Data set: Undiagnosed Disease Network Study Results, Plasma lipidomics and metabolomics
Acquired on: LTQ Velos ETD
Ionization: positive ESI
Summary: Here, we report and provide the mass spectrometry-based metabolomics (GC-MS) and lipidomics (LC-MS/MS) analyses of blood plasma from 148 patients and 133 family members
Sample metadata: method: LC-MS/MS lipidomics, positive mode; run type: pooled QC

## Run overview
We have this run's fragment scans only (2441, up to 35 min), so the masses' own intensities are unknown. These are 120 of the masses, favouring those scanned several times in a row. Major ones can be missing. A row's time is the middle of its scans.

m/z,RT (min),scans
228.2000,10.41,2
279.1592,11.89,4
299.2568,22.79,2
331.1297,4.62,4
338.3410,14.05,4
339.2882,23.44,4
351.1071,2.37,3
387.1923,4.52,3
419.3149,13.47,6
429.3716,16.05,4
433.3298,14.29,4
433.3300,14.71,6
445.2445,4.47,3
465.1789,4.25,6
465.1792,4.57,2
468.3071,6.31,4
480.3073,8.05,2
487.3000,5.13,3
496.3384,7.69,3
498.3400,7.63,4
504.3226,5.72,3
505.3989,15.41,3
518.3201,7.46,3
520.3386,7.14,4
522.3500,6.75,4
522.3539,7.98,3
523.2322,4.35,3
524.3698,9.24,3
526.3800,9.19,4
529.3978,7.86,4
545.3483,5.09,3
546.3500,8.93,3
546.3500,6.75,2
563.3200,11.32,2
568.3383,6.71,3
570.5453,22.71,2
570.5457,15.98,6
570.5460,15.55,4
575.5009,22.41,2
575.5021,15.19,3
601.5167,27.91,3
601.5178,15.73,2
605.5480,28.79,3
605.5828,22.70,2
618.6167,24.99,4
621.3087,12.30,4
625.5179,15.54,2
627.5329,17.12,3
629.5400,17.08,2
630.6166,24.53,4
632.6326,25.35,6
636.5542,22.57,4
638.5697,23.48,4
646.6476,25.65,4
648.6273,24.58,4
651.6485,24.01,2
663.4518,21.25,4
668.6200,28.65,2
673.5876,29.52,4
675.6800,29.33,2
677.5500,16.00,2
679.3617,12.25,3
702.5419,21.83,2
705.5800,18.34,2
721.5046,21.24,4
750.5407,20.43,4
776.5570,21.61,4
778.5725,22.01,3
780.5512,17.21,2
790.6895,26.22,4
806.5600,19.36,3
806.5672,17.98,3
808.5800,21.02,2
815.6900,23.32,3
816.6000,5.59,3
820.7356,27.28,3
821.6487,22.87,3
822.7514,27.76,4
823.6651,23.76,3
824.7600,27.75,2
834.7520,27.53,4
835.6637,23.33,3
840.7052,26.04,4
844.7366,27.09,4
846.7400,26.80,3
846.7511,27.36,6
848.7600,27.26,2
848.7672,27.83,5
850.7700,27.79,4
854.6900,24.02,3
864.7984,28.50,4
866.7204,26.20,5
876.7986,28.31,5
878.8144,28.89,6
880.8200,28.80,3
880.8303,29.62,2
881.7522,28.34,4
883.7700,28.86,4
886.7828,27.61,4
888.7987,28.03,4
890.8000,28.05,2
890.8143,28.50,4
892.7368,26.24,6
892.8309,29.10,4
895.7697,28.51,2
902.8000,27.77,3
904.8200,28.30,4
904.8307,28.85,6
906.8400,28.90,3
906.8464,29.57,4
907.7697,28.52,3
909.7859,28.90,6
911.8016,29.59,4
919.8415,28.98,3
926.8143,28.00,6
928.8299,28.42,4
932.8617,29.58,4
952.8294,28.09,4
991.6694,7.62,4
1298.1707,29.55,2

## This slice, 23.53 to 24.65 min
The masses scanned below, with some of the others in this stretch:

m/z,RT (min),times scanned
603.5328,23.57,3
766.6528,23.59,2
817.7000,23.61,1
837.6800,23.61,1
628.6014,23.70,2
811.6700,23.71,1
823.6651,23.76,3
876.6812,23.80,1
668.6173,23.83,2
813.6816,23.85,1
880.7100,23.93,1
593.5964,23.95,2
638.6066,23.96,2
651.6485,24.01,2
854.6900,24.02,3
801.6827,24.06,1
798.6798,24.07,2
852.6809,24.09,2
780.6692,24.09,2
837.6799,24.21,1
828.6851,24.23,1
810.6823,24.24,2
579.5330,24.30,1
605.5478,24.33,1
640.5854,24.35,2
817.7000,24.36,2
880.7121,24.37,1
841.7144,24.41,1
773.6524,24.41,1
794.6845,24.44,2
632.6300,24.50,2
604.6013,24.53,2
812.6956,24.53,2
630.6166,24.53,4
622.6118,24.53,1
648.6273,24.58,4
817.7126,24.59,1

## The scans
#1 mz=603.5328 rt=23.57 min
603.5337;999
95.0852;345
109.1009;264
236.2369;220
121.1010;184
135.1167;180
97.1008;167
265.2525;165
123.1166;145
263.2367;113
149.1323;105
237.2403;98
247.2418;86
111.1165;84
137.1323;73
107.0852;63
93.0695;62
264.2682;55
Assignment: Ion C39H71O4+, likely [M+H-H2O]+ of C39H72O5; structure open. Likely class: Glycerolipids.
Fragment ions: m/z 93.0695 C7H9+; m/z 95.0852 C7H11+; m/z 97.1008 C7H13+; m/z 107.0852 C8H11+; m/z 109.1009 C8H13+; m/z 111.1165 C8H15+; m/z 121.1010 C9H13+; m/z 123.1166 C9H15+; m/z 135.1167 C10H15+; m/z 137.1323 C10H17+; m/z 149.1323 C11H17+; m/z 247.2418 C18H31+; m/z 263.2367 C18H31O+; m/z 265.2525 C18H33O+; m/z 603.5337 C39H71O4+ precursor

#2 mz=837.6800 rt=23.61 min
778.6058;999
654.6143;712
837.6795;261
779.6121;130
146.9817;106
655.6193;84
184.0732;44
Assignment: Probably SM 42:1;O2, C47H95N2O6P, as [M+Na]+.
Fragment ions: m/z 146.9817 C2H5NaO4P+; m/z 654.6143 C42H81NNaO2+; m/z 778.6058 C44H86NNaO6P+ (C3H9N lost); m/z 837.6795 C47H95N2NaO6P+ precursor

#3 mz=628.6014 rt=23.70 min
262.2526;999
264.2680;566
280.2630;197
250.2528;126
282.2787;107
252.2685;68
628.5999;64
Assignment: Ion formula C42H78NO2+; adduct and structure open. Likely class: Sphingolipids.
Fragment ions: m/z 250.2528 C17H32N+; m/z 252.2685 C17H34N+; m/z 262.2526 C18H32N+; m/z 264.2680 C18H34N+; m/z 280.2630 C18H34NO+; m/z 282.2787 C18H36NO+; m/z 628.5999 C42H78NO2+ precursor

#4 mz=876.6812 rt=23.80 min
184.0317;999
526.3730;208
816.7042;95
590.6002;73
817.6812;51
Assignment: Probably PC O-44:6, C52H94NO7P, as [M+H]+. A better scan would help confirm this.
Fragment ions: m/z 817.6812 C51H94O5P+ (CHNO2 lost)

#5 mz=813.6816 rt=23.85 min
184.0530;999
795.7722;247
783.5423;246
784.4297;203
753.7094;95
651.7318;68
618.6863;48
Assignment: Ion formula probably C47H94N2O6P+. A better scan would help confirm this.

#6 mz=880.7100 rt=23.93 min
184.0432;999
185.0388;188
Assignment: Ion formula probably C52H99NO7P+. A better scan would help confirm this.

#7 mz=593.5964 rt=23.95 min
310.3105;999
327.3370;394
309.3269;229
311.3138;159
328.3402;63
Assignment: [M+H]+ of C38H76N2O2; probably CCCCCCCCCCCCCCCCCC(=O)NCCNC(=O)CCCCCCCCCCCCCCCCC or a near isomer. Likely class: Fatty Acyls.
Fragment ions: m/z 309.3269 C20H41N2+; m/z 310.3105 C20H40NO+; m/z 327.3370 C20H43N2O+

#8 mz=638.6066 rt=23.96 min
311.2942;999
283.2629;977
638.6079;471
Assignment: Ion formula probably C40H80NO4+.
Fragment ions: m/z 283.2629 C18H35O2+; m/z 311.2942 C20H39O2+; m/z 638.6079 C40H80NO4+ precursor

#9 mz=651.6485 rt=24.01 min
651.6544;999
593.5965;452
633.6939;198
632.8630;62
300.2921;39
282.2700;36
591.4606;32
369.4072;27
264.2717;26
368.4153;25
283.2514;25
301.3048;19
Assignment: Reads as inorganic or metal-containing ion. A better scan would help confirm this.

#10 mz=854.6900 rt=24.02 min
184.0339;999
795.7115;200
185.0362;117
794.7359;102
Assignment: Ion formula probably C50H95NO7P+. What was isolated is the M+2 isotope of that ion.

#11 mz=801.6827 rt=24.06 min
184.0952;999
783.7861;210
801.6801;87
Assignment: Ion formula probably C46H94N2O6P+. A better scan would help confirm this.

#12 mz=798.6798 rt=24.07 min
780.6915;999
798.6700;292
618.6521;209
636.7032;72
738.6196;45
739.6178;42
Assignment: Ion formula probably C47H92NO8+. A better scan would help confirm this. Much of the strong signal is not assigned to this ion.

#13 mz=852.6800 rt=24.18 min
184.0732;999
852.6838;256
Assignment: Probably PC O-42:4, C50H94NO7P, as [M+H]+.
Fragment ions: m/z 184.0732 C5H15NO4P+; m/z 852.6838 C50H95NO7P+ precursor

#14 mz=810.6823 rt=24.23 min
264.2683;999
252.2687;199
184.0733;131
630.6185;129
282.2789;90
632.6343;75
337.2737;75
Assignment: Lipid: HexCer 18:1;O2/24:1 (C48H91NO8, [M+H]+). Double-bond positions are not determined.
Fragment ions: m/z 252.2687 C17H34N+; m/z 264.2683 C18H34N+; m/z 282.2789 C18H36NO+; m/z 337.2737 C21H37O3+; m/z 630.6185 C42H80NO2+; m/z 632.6343 C42H82NO2+

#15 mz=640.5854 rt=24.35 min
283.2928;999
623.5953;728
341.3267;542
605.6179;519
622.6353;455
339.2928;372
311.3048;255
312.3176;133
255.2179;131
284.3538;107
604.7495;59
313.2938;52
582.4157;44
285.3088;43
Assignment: Ion formula probably C39H78NO5+. Much of the strong signal is not assigned to this ion.

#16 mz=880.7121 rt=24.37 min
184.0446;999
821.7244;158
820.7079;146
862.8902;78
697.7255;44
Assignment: Ion formula probably C52H99NO7P+. A better scan would help confirm this.

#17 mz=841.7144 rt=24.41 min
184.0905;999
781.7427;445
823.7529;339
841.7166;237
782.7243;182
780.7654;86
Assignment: Ion formula probably C49H98N2O6P+. A better scan would help confirm this. Much of the strong signal is not assigned to this ion.

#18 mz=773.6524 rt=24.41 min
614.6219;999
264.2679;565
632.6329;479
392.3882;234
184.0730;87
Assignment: Ion formula C44H90N2O6P+; adduct and structure open. Likely class: Organic phosphoric acids and derivatives.
Fragment ions: m/z 184.0730 C5H15NO4P+; m/z 264.2679 C18H34N+; m/z 392.3882 C26H50NO+; m/z 614.6219 C42H80NO+; m/z 632.6329 C42H82NO2+

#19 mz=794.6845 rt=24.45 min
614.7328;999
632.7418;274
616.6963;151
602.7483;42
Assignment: Ion formula C48H92NO7+; adduct and structure open. A better scan would help confirm this. Much of the strong signal is not assigned to this ion.

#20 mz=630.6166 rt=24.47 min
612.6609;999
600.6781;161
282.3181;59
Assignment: Reads as inorganic or metal-containing ion.

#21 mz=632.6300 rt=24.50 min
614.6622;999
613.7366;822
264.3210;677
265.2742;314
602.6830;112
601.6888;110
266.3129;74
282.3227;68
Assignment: Ion formula C42H82NO2+; adduct and structure open. A better scan would help confirm this. Much of the strong signal is not assigned to this ion.

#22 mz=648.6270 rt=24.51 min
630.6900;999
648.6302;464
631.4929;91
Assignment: Ion formula C42H82NO3+; adduct and structure open. A better scan would help confirm this. Much of the strong signal is not assigned to this ion.

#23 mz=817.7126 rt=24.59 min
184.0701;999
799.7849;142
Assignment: Ion formula probably C47H98N2O6P+. A better scan would help confirm this.

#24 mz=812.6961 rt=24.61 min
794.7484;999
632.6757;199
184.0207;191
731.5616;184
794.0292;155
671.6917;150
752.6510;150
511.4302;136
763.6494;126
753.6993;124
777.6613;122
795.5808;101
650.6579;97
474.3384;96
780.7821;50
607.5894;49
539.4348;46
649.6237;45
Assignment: Ion formula probably C48H94NO8+. A better scan would help confirm this.

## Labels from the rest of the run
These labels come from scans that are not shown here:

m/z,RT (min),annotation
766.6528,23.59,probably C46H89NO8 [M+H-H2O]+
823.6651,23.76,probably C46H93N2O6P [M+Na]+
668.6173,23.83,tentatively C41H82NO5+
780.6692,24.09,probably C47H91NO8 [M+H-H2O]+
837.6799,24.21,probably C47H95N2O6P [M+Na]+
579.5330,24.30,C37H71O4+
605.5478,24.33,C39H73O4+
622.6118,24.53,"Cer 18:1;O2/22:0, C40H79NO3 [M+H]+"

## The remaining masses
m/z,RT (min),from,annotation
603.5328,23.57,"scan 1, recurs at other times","probably C39H72O5 [M+H-H2O]+ (perhaps background, or a peak's tail)"
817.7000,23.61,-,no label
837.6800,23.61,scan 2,"likely SM 42:1;O2, C47H95N2O6P [M+Na]+"
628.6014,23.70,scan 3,C42H78NO2+
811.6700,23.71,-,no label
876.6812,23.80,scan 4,"likely PC O-44:6, C52H94NO7P [M+H]+"
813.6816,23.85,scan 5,tentatively C47H94N2O6P+
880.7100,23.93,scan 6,tentatively C52H99NO7P+
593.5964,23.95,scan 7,"likely CCCCCCCCCCCCCCCCCC(=O)NCCNC(=O)CCCCCCCCCCCCCCCCC or an isomer, C38H76N2O2 [M+H]+, usually a lab contaminant"
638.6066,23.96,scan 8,tentatively C40H80NO4+
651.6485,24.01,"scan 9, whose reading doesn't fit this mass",no label
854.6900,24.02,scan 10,perhaps an isotope peak of C50H95NO7P+
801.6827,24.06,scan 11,tentatively C46H94N2O6P+
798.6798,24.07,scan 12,tentatively C47H92NO8+ (the spectrum may be mixed)
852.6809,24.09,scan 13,"likely PC O-42:4, C50H94NO7P [M+H]+"
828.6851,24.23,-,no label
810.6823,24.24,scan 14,"HexCer 18:1;O2/24:1, C48H91NO8 [M+H]+"
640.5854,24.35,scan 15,tentatively C39H78NO5+ (the spectrum may be mixed)
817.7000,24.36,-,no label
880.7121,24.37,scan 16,tentatively C52H99NO7P+
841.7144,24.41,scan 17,tentatively C49H98N2O6P+ (the spectrum may be mixed)
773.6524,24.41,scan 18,C44H90N2O6P+
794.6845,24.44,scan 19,probably C48H92NO7+ (the spectrum may be mixed)
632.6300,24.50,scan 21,probably C42H82NO2+ (the spectrum may be mixed)
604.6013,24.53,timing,probably [M+H-H2O]+ of the molecule that gives 622.6118 (Cer 18:1;O2/22:0)
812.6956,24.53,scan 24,tentatively C48H94NO8+
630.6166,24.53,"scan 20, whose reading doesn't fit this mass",no label
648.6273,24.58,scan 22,probably C42H82NO3+ (the spectrum may be mixed)
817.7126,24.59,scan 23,tentatively C47H98N2O6P+

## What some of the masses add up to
- At 24.53 min, 2 masses probably come from one molecule, Cer 18:1;O2/22:0 (C40H79NO3): 622.6118 [M+H]+ and 604.6013 [M+H-H2O]+.